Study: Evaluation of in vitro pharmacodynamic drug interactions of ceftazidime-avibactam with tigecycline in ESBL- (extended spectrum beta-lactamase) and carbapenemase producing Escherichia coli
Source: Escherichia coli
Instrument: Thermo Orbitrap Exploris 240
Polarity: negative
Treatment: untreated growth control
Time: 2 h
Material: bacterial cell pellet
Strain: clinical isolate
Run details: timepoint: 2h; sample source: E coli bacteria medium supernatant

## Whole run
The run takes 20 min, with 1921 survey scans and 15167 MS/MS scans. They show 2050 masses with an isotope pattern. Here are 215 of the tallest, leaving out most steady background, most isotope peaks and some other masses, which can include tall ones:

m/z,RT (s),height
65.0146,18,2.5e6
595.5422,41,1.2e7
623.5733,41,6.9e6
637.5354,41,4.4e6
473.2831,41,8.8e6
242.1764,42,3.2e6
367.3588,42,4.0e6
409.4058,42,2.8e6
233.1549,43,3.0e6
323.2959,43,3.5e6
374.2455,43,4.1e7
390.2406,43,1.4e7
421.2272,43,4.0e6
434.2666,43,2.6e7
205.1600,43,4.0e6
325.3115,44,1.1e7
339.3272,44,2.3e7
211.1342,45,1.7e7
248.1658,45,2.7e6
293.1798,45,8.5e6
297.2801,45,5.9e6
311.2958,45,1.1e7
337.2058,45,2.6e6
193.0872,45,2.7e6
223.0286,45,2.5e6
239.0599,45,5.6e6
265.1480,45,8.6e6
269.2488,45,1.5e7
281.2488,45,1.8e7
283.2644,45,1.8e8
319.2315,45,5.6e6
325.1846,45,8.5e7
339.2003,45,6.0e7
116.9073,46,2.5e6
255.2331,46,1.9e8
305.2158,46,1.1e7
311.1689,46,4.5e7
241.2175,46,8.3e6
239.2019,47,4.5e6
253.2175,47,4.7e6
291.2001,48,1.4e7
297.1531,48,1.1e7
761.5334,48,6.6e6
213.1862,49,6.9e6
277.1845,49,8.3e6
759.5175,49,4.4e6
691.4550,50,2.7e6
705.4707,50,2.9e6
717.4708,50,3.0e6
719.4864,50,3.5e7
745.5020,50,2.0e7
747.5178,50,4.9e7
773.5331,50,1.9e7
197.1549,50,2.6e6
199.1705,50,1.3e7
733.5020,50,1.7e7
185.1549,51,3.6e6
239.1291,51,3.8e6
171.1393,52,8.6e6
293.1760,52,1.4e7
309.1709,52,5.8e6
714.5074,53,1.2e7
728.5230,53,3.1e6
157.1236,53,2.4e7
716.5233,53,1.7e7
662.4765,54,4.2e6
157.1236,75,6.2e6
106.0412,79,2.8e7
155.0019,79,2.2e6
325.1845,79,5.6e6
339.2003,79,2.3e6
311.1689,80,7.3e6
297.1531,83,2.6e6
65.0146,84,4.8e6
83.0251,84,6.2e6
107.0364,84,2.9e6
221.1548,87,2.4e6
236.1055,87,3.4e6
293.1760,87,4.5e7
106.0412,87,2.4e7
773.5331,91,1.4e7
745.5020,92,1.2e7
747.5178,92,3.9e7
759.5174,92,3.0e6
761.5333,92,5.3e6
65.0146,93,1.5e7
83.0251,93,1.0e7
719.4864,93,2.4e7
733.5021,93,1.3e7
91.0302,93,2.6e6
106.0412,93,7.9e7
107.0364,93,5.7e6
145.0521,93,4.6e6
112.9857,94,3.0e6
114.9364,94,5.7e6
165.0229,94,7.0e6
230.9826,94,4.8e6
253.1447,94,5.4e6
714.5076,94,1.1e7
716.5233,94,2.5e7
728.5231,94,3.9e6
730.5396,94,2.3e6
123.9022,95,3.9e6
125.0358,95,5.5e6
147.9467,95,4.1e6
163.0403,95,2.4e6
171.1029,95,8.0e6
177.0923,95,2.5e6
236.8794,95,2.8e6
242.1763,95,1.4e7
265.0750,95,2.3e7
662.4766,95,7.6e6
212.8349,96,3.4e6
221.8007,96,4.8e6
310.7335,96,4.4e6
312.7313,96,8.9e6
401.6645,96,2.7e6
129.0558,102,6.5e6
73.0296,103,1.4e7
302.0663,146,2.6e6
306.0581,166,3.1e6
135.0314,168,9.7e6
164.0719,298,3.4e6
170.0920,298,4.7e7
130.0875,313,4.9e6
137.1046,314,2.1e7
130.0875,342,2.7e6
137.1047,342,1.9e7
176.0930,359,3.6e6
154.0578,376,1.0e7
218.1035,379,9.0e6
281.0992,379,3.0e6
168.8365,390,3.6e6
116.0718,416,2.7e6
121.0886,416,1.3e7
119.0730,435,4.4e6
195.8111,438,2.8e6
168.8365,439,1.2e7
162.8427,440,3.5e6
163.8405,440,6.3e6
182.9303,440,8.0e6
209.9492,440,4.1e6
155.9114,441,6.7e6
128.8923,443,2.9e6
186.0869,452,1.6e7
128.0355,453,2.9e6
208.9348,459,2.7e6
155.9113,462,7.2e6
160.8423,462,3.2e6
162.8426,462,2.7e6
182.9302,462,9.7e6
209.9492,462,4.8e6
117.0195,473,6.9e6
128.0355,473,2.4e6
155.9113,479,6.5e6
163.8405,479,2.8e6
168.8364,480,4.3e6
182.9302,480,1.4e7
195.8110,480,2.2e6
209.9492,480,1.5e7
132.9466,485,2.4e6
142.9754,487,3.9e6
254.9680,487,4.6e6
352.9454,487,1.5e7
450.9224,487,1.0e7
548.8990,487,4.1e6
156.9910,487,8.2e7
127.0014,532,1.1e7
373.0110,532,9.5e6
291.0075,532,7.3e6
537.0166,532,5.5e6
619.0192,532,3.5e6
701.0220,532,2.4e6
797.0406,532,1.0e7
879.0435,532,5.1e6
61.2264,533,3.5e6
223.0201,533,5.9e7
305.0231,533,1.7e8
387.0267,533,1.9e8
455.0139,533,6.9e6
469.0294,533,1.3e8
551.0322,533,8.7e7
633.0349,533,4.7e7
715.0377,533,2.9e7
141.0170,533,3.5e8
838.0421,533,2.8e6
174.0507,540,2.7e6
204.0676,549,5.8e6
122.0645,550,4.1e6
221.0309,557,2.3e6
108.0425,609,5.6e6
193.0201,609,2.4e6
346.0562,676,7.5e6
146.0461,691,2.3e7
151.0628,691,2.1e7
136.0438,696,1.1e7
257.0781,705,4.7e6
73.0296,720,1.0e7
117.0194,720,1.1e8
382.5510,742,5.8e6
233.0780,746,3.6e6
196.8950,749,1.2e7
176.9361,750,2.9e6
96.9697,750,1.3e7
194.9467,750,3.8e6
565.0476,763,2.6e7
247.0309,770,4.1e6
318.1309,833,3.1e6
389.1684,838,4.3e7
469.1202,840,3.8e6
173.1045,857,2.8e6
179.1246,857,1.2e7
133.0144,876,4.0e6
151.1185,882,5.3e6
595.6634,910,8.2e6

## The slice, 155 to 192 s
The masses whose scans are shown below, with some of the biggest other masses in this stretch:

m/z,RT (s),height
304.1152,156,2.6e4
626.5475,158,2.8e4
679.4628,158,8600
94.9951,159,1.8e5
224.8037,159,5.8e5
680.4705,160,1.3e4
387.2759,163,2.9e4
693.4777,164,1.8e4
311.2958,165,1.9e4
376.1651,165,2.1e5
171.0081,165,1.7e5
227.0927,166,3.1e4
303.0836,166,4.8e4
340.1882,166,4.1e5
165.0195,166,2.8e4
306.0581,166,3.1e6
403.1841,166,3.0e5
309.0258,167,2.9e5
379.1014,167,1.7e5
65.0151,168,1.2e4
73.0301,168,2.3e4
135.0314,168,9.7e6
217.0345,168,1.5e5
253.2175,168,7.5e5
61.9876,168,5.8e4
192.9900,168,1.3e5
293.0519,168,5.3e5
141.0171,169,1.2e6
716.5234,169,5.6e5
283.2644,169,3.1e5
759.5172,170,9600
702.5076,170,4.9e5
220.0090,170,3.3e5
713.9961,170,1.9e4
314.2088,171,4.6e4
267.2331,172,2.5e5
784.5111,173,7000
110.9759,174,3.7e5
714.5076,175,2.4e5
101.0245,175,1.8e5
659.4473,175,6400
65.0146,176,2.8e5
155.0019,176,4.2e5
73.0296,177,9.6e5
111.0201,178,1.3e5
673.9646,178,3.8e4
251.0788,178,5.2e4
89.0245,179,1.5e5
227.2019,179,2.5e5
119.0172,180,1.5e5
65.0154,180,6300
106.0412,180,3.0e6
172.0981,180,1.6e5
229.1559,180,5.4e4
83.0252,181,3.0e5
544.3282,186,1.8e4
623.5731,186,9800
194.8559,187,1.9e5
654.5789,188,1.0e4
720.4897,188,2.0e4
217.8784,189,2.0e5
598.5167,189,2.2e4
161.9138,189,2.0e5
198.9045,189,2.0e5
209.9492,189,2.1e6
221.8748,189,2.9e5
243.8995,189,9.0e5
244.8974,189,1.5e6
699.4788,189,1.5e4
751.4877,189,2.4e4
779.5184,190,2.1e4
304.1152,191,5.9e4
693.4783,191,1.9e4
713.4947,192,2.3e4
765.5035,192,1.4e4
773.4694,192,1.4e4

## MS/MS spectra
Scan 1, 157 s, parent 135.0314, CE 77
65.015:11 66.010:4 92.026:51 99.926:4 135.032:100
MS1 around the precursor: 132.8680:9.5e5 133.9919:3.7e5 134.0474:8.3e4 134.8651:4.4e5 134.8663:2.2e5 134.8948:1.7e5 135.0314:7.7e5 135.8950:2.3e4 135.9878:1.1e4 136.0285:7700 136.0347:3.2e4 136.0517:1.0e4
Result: Ion formula C5H3N4O-; adduct and structure open. Confidence 1.00.
Fragment ions: m/z 65.015 C3HN2- loss of C2H2N2O; m/z 92.026 C4H2N3- loss of HNCO; m/z 135.032 C5H3N4O- precursor

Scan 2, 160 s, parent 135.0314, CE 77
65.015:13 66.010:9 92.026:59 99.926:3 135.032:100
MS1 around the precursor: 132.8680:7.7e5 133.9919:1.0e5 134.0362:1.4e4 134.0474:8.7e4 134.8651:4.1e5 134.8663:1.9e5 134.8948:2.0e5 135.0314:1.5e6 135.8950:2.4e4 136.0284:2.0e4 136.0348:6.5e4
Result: Ion formula C5H3N4O-; adduct and structure open. Confidence 1.00.
Fragment ions: m/z 65.015 C3HN2- loss of C2H2N2O; m/z 92.026 C4H2N3- loss of HNCO; m/z 135.032 C5H3N4O- precursor

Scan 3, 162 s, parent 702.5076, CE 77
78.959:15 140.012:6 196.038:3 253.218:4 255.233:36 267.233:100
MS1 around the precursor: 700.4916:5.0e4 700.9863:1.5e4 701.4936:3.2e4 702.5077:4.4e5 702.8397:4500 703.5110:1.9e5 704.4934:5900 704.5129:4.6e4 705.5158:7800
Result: The fragments point to phosphatidylethanolamine: PE 16:0_17:1, C38H74NO8P, [M-H]-.
Fragment ions: m/z 78.959 O3P-; m/z 140.012 C2H7NO4P-; m/z 253.218 C16H29O2-; m/z 255.233 C16H31O2-; m/z 267.233 C17H31O2-

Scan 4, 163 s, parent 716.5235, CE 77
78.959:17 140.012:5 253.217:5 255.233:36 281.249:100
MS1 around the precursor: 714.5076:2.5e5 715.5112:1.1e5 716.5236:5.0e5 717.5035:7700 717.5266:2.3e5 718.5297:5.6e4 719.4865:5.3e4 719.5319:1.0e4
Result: Lipid: PE 16:0_18:1 (C39H76NO8P, [M-H]-).
Fragment ions: m/z 78.959 O3P-; m/z 140.012 C2H7NO4P-; m/z 253.217 C16H29O2-; m/z 255.233 C16H31O2-; m/z 281.249 C18H33O2-

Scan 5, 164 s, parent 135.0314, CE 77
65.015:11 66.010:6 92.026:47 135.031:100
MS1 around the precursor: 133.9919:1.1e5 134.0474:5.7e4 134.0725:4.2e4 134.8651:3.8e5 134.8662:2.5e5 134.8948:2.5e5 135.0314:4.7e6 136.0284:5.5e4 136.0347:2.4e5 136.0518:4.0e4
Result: Ion formula C5H3N4O-; adduct and structure open. Confidence 1.00.
Fragment ions: m/z 65.015 C3HN2- loss of C2H2N2O; m/z 92.026 C4H2N3- loss of HNCO; m/z 135.031 C5H3N4O- precursor

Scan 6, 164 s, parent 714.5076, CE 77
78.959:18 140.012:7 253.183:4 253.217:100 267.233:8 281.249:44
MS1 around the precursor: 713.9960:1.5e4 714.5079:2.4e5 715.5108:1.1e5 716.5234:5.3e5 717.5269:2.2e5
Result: The fragments point to phosphatidylethanolamine: PE 16:1_18:1, C39H74NO8P, [M-H]-.
Fragment ions: m/z 78.959 O3P-; m/z 140.012 C2H7NO4P-; m/z 253.217 C16H29O2-; m/z 267.233 C17H31O2-; m/z 281.249 C18H33O2-

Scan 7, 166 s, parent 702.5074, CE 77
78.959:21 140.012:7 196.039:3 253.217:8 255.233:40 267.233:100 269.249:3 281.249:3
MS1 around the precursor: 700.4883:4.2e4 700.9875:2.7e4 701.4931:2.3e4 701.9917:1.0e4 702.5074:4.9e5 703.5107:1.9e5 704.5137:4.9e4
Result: Fragments are those of a phosphatidylethanolamine. Mass fits PE 16:0_17:1, C38H74NO8P, as [M-H]-.
Fragment ions: m/z 78.959 O3P-; m/z 140.012 C2H7NO4P-; m/z 253.217 C16H29O2-; m/z 255.233 C16H31O2-; m/z 267.233 C17H31O2-

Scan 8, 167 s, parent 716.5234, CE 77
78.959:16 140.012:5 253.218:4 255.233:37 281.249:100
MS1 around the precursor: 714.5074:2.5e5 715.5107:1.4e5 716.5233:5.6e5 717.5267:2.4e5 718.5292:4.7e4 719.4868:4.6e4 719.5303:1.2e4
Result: phosphatidylethanolamine; PE 16:0_18:1; C39H76NO8P; [M-H]-.
Fragment ions: m/z 78.959 O3P-; m/z 140.012 C2H7NO4P-; m/z 255.233 C16H31O2-; m/z 281.249 C18H33O2-

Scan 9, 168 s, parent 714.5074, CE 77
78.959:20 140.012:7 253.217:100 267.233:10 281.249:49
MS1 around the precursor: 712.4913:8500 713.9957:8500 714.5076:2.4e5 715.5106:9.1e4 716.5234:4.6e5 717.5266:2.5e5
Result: phosphatidylethanolamine; PE 16:1_18:1; C39H74NO8P; [M-H]-.
Fragment ions: m/z 78.959 O3P-; m/z 140.012 C2H7NO4P-; m/z 253.217 C16H29O2-; m/z 267.233 C17H31O2-; m/z 281.249 C18H33O2-

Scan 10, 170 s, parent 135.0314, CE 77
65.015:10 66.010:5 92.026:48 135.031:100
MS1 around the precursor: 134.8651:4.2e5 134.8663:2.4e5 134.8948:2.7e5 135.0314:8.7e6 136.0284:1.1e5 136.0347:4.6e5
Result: Ion formula C5H3N4O-; adduct and structure open. Confidence 1.00.
Fragment ions: m/z 65.015 C3HN2- loss of C2H2N2O; m/z 92.026 C4H2N3- loss of HNCO; m/z 135.031 C5H3N4O- precursor

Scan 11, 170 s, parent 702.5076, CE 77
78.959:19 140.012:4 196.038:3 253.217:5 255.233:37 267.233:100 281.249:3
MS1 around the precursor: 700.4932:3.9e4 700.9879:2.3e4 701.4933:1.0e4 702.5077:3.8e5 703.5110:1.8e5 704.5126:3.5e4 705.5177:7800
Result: Fragments are those of a phosphatidylethanolamine. Mass fits PE 16:0_17:1, C38H74NO8P, as [M-H]-.
Fragment ions: m/z 78.959 O3P-; m/z 140.012 C2H7NO4P-; m/z 253.217 C16H29O2-; m/z 255.233 C16H31O2-; m/z 267.233 C17H31O2-

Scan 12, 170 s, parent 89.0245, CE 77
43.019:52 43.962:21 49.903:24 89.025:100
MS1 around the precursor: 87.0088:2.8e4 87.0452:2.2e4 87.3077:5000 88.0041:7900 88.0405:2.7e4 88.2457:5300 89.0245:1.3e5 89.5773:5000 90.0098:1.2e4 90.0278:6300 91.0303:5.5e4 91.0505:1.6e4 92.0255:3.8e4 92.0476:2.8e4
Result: Ion formula C3H5O3-; adduct and structure open. Confidence 1.00.
Fragment ions: m/z 43.019 C2H3O- loss of CH2O2; m/z 89.025 C3H5O3- precursor

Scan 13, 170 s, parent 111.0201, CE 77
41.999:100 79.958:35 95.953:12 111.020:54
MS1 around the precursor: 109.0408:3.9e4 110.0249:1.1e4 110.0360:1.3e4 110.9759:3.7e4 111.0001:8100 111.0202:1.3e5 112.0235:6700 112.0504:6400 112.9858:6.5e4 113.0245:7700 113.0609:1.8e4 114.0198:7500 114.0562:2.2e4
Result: Ion formula C4H3N2O2-; adduct and structure open. Confidence 1.00.
Fragment ions: m/z 41.999 CNO- loss of C3H3NO; m/z 111.020 C4H3N2O2- precursor

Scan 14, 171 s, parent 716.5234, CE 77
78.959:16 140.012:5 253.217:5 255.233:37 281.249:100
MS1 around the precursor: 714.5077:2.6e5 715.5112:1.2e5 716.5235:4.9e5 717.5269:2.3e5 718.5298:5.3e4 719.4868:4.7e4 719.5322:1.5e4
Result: Lipid: PE 16:0_18:1 (C39H76NO8P, [M-H]-).
Fragment ions: m/z 78.959 O3P-; m/z 140.012 C2H7NO4P-; m/z 253.217 C16H29O2-; m/z 255.233 C16H31O2-; m/z 281.249 C18H33O2-

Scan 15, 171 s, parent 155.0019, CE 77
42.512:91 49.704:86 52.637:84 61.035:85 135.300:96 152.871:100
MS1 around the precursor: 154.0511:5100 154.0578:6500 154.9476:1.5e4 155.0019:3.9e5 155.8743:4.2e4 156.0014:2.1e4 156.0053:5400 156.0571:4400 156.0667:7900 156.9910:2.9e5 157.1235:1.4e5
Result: Best ion formula, uncertain: C3H7O5S-. This ion alone may not settle the call. Some main peaks are unassigned, so the spectrum may be mixed.

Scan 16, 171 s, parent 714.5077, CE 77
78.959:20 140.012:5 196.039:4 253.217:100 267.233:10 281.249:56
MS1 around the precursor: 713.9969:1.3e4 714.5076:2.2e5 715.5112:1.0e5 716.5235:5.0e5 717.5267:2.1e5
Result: [M-H]- of PE 16:1_18:1, C39H74NO8P (rule-based lipid annotation).
Fragment ions: m/z 78.959 O3P-; m/z 140.012 C2H7NO4P-; m/z 253.217 C16H29O2-; m/z 267.233 C17H31O2-; m/z 281.249 C18H33O2-

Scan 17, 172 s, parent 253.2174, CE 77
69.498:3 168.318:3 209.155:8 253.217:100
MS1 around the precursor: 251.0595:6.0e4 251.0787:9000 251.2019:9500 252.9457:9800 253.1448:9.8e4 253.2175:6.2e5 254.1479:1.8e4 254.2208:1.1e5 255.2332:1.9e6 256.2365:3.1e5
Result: Likely formula C16H30O2 ([M-H]-, ion C16H29O2-). A better scan would help confirm this. Confidence 0.78.
Fragment ions: m/z 209.155 C13H21O2- loss of C3H8; m/z 253.217 C16H29O2- precursor

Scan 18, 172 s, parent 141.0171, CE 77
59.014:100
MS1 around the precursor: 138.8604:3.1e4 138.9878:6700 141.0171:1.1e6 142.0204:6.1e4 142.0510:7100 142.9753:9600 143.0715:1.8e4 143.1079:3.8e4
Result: Best ion formula, uncertain: C4H6NaO4-. This ion alone may not settle the call. Confidence 0.83.
Fragment ions: m/z 59.014 C2H3O2- loss of C2H3NaO2

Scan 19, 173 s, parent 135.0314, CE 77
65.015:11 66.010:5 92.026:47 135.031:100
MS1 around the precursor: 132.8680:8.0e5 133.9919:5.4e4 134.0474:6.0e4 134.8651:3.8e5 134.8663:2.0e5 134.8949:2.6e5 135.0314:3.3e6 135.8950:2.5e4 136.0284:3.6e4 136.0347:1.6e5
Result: Ion formula C5H3N4O-; adduct and structure open. Confidence 1.00.
Fragment ions: m/z 65.015 C3HN2- loss of C2H2N2O; m/z 92.026 C4H2N3- loss of HNCO; m/z 135.031 C5H3N4O- precursor

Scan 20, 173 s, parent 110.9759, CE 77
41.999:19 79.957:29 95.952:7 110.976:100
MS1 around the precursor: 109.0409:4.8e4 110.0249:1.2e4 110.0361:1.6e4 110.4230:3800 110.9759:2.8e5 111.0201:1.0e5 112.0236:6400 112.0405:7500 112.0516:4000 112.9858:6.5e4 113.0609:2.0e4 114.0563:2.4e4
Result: Likely Methyl bisulfate, COS(=O)(=O)O (CH4O4S, [M-H]-). Confidence 0.80.
Possible structures for CH4O4S [M-H]- (probability): 0.80 Methyl bisulfate, COS(=O)(=O)O; 0.20 something else

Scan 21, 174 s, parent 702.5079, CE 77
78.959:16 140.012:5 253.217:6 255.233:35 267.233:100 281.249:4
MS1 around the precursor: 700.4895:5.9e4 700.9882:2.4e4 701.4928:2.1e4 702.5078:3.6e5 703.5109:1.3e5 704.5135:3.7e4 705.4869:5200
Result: Level 3: PE 16:0_17:1 | C38H74NO8P | [M-H]-.
Fragment ions: m/z 78.959 O3P-; m/z 140.012 C2H7NO4P-; m/z 253.217 C16H29O2-; m/z 255.233 C16H31O2-; m/z 267.233 C17H31O2-

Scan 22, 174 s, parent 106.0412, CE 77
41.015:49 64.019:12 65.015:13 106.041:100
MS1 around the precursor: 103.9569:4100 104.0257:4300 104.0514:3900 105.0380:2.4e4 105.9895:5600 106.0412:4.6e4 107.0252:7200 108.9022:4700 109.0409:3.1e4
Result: Ion formula C5H4N3-; adduct and structure open. Confidence 1.00.
Fragment ions: m/z 64.019 C4H2N- loss of CH2N2; m/z 65.015 C3HN2- loss of C2H3N; m/z 106.041 C5H4N3- precursor

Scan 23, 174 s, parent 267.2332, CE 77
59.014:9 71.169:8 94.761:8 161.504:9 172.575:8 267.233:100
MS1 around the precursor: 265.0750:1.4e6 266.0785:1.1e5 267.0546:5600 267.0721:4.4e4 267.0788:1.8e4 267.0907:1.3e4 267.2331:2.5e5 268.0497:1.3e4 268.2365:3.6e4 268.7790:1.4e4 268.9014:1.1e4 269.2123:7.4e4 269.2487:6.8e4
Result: Ion formula C17H31O2-; adduct and structure open. A better scan would help confirm this.

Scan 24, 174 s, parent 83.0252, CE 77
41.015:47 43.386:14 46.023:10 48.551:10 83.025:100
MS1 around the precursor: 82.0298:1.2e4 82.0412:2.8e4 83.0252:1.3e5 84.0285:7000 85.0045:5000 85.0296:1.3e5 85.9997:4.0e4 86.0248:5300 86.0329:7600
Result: Ion formula C3H3N2O-; adduct and structure open. Confidence 1.00.

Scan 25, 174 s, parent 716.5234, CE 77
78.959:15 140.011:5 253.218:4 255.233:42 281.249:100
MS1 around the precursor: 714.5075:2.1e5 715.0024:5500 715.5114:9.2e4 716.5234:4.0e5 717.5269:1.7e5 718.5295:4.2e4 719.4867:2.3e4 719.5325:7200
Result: Level 3: PE 16:0_18:1 | C39H76NO8P | [M-H]-.
Fragment ions: m/z 78.959 O3P-; m/z 140.011 C2H7NO4P-; m/z 255.233 C16H31O2-; m/z 281.249 C18H33O2-

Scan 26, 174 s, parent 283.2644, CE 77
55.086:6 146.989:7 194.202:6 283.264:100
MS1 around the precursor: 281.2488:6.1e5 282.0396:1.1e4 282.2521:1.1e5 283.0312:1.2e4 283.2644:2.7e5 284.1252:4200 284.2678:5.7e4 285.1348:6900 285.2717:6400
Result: Best ion formula, uncertain: C18H35O2-.

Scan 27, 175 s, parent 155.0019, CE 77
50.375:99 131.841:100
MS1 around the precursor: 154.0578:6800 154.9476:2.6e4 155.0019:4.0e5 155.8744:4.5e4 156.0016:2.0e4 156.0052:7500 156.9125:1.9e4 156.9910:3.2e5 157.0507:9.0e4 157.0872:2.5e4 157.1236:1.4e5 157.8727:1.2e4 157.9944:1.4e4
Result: Best ion formula, uncertain: C3H7O5S-. This ion alone may not settle the call. Some main peaks are unassigned, so the spectrum may be mixed.

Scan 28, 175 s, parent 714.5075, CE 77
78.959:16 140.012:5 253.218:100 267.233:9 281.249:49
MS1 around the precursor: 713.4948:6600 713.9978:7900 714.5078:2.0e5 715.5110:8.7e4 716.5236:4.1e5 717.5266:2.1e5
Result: The fragments point to phosphatidylethanolamine: PE 16:1_18:1, C39H74NO8P, [M-H]-. Double-bond positions are not determined.
Fragment ions: m/z 78.959 O3P-; m/z 140.012 C2H7NO4P-; m/z 253.218 C16H29O2-; m/z 267.233 C17H31O2-; m/z 281.249 C18H33O2-

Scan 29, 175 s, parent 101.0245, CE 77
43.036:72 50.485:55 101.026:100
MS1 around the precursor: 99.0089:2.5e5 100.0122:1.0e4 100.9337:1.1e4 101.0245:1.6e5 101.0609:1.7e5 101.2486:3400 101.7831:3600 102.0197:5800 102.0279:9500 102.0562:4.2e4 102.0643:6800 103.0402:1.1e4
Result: Ion formula C4H5O3-; adduct and structure open. A better scan would help confirm this. The spectrum may be mixed.

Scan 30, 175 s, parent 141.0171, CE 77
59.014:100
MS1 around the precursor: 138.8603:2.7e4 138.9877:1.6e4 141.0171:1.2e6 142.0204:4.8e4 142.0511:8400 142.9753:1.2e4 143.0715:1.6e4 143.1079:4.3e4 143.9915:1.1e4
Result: Best ion formula, uncertain: C4H6NaO4-. This ion alone may not settle the call. Confidence 0.88.
Fragment ions: m/z 59.014 C2H3O2- loss of C2H3NaO2

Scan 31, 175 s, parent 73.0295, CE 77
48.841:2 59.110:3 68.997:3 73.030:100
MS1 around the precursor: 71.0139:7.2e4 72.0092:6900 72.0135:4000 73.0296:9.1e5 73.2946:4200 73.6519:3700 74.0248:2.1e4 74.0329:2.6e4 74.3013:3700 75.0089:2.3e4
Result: Ion formula C3H5O2-; adduct and structure open. A better scan would help confirm this.

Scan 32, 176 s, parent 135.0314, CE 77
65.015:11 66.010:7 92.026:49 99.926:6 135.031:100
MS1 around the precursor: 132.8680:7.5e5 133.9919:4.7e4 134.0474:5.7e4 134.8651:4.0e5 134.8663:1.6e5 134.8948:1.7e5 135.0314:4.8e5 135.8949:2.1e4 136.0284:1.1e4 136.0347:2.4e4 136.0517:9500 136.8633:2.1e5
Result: Ion formula C5H3N4O-; adduct and structure open. Confidence 1.00.
Fragment ions: m/z 65.015 C3HN2- loss of C2H2N2O; m/z 92.026 C4H2N3- loss of HNCO; m/z 135.031 C5H3N4O- precursor

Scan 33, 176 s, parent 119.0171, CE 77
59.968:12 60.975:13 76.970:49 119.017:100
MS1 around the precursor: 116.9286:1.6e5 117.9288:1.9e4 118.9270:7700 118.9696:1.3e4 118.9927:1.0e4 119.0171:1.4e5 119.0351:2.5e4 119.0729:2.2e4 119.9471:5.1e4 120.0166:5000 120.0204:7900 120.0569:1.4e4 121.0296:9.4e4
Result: Best ion formula, uncertain: C4H7O2S-. Confidence 0.51.
Fragment ions: m/z 60.975 CHOS- loss of C3H6O; m/z 76.970 CHO2S- loss of C3H6; m/z 119.017 C4H7O2S- precursor

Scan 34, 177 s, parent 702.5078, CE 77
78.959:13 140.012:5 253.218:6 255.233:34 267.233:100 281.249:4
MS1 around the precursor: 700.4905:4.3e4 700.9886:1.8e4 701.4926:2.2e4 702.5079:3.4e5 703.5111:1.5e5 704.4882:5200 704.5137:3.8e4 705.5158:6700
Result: Lipid: PE 16:0_17:1 (C38H74NO8P, [M-H]-).
Fragment ions: m/z 78.959 O3P-; m/z 140.012 C2H7NO4P-; m/z 253.218 C16H29O2-; m/z 255.233 C16H31O2-; m/z 267.233 C17H31O2-

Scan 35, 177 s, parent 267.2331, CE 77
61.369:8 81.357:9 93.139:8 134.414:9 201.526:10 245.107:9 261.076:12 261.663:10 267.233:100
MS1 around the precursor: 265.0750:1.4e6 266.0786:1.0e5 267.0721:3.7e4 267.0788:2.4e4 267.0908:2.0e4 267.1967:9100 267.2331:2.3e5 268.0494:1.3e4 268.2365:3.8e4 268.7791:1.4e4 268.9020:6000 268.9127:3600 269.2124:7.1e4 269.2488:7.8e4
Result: Best ion formula, uncertain: C17H31O2-. A better scan would help confirm this.

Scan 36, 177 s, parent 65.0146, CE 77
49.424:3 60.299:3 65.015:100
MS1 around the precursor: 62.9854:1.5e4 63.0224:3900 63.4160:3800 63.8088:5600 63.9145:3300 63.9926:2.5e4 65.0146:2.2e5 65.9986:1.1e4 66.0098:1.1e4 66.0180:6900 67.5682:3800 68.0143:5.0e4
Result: Ion formula C3HN2-; adduct and structure open. A better scan would help confirm this.

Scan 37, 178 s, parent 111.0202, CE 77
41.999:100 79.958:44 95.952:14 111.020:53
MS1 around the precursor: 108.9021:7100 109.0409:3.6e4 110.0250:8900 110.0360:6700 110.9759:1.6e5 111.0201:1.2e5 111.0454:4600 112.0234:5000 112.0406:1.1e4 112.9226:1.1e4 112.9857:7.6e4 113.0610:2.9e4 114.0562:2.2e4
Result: Ion formula C4H3N2O2-; adduct and structure open. Confidence 1.00.
Fragment ions: m/z 41.999 CNO- loss of C3H3NO; m/z 111.020 C4H3N2O2- precursor

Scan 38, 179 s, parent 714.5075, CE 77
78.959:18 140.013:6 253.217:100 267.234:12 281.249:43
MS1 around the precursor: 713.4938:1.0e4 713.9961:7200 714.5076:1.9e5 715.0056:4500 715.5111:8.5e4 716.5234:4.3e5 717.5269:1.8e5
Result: Fragments are those of a phosphatidylethanolamine. Mass fits PE 16:1_18:1, C39H74NO8P, as [M-H]-. Double-bond positions are not determined.
Fragment ions: m/z 78.959 O3P-; m/z 140.013 C2H7NO4P-; m/z 253.217 C16H29O2-; m/z 281.249 C18H33O2-

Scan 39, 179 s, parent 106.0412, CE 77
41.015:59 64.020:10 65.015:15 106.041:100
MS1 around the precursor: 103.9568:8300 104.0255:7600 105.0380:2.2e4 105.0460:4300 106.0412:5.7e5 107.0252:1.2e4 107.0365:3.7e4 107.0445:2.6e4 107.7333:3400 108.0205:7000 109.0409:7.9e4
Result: Likely formula C5H5N3 ([M-H]-, ion C5H4N3-). Confidence 0.90.
Possible structures for C5H5N3 [M-H]- (probability): 0.11 5-ethynyl-1H-imidazol-2-amine, C#Cc1cnc(N)[nH]1; 0.04 CC(CC#N)=NC#N (in silico); 0.85 something else
Fragment ions: m/z 64.020 C4H2N- loss of CH2N2; m/z 65.015 C3HN2- loss of C2H3N; m/z 106.041 C5H4N3- precursor

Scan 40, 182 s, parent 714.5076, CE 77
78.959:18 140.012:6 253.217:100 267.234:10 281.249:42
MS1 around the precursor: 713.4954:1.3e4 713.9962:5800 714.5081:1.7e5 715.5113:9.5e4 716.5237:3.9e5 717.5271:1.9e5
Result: PE 16:1_18:1, C39H74NO8P, [M-H]-; phosphatidylethanolamine by its class-specific fragments.
Fragment ions: m/z 78.959 O3P-; m/z 140.012 C2H7NO4P-; m/z 253.217 C16H29O2-; m/z 267.234 C17H31O2-; m/z 281.249 C18H33O2-

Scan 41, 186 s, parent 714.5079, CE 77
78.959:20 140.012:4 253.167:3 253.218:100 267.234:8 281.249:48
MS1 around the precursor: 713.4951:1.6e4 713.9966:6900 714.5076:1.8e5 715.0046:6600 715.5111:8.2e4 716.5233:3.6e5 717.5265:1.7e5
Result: Level 3: PE 16:1_18:1 | C39H74NO8P | [M-H]-.
Fragment ions: m/z 78.959 O3P-; m/z 140.012 C2H7NO4P-; m/z 253.218 C16H29O2-; m/z 267.234 C17H31O2-; m/z 281.249 C18H33O2-

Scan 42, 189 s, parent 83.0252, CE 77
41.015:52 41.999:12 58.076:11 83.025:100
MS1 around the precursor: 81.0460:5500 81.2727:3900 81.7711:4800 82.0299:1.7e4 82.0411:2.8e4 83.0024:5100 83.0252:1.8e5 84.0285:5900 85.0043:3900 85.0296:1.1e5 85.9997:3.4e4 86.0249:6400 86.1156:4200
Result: Likely formula C3H4N2O ([M-H]-, ion C3H3N2O-). Confidence 0.96.
Possible structures for C3H4N2O [M-H]- (probability): 0.20 N-cyanoacetamide, CC(=O)NC#N; 0.80 something else
Fragment ions: m/z 41.999 CNO- loss of C2H3N; m/z 83.025 C3H3N2O- precursor

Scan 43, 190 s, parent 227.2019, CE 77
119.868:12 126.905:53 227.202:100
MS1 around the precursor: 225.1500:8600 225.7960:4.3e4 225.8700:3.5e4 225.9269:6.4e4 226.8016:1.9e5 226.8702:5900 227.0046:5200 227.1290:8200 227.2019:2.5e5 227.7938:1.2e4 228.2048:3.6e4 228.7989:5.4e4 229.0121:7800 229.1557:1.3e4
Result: Ion formula C14H27O2-; adduct and structure open. A better scan would help confirm this.

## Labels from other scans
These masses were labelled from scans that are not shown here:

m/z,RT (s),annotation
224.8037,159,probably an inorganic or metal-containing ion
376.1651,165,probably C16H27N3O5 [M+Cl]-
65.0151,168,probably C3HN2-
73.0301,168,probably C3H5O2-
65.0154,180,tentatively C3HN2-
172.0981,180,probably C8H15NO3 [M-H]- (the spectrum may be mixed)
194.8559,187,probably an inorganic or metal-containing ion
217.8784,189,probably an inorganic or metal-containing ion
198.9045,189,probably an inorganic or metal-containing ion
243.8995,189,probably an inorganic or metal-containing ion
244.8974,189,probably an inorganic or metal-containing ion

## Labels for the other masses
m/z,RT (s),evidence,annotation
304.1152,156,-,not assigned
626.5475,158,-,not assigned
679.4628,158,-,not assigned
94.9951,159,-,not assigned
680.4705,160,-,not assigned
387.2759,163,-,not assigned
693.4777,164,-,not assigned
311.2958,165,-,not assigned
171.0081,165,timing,probably [M+Cl]- of the molecule that gives 135.0314 (C5H4N4O)
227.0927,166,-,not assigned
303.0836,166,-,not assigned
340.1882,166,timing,probably [M-H]- of the molecule that gives 376.1651 (C16H27N3O5)
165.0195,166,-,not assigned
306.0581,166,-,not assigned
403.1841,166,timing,probably [M+NO3]- of the molecule that gives 376.1651 (C16H27N3O5)
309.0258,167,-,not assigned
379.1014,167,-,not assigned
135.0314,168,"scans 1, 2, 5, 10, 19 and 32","C5H3N4O-, which with 171.0081, 217.0345 and 293.0519 fits [M-H]- of C5H4N4O"
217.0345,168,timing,probably [M-H+CH3COONa]- of the molecule that gives 135.0314 (C5H4N4O)
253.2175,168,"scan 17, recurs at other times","probably C16H30O2 [M-H]- (perhaps background, or a peak's tail)"
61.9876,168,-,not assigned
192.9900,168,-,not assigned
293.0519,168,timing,probably [2M+Na-2H]- of the molecule that gives 135.0314 (C5H4N4O)
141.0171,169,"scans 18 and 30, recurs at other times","tentatively C4H6NaO4- (perhaps background, or a peak's tail)"
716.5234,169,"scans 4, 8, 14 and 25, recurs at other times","PE 16:0_18:1, C39H76NO8P [M-H]- (perhaps background, or a peak's tail)"
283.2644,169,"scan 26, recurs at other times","tentatively C18H35O2- (perhaps background, or a peak's tail)"
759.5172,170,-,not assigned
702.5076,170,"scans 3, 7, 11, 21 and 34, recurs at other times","PE 16:0_17:1, C38H74NO8P [M-H]- (perhaps background, or a peak's tail)"
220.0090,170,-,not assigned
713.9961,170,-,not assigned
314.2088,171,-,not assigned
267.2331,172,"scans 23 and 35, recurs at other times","probably C17H31O2- (perhaps background, or a peak's tail)"
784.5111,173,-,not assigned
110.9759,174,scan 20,"likely Methyl bisulfate, CH4O4S [M-H]-"
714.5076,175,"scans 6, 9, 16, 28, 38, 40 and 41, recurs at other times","PE 16:1_18:1, C39H74NO8P [M-H]- (perhaps background, or a peak's tail)"
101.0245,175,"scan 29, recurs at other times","probably C4H5O3- (the spectrum may be mixed) (perhaps background, or a peak's tail)"
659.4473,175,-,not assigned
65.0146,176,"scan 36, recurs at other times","probably C3HN2- (perhaps background, or a peak's tail)"
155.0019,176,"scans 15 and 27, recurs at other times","tentatively C3H7O5S- (the spectrum may be mixed) (perhaps background, or a peak's tail)"
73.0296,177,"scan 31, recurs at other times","probably C3H5O2- (perhaps background, or a peak's tail)"
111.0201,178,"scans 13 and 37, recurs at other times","C4H3N2O2- (perhaps background, or a peak's tail)"
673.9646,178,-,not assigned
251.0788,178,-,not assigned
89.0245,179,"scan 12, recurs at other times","C3H5O3- (perhaps background, or a peak's tail)"
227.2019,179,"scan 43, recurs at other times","probably C14H27O2- (perhaps background, or a peak's tail)"
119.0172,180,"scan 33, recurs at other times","tentatively C4H7O2S- (perhaps background, or a peak's tail)"
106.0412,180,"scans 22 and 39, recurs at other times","probably C5H5N3 [M-H]- (perhaps background, or a peak's tail)"
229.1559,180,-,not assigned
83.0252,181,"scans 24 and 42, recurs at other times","probably C3H4N2O [M-H]- (perhaps background, or a peak's tail)"
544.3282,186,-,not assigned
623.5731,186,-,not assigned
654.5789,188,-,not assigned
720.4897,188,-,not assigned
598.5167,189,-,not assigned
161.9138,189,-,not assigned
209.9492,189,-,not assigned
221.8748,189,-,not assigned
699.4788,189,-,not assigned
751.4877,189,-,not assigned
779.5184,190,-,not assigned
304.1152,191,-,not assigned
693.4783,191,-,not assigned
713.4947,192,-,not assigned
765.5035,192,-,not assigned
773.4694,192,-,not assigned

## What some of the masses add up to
- At 165 s, 3 masses probably come from one molecule, C16H27N3O5: 376.1651 [M+Cl]-, 340.1882 [M-H]- and 403.1841 [M+NO3]-.
- At 168 s, 4 masses probably come from one molecule, C5H4N4O: 135.0314 [M-H]-, 171.0081 [M+Cl]-, 217.0345 [M-H+CH3COONa]- and 293.0519 [2M+Na-2H]-.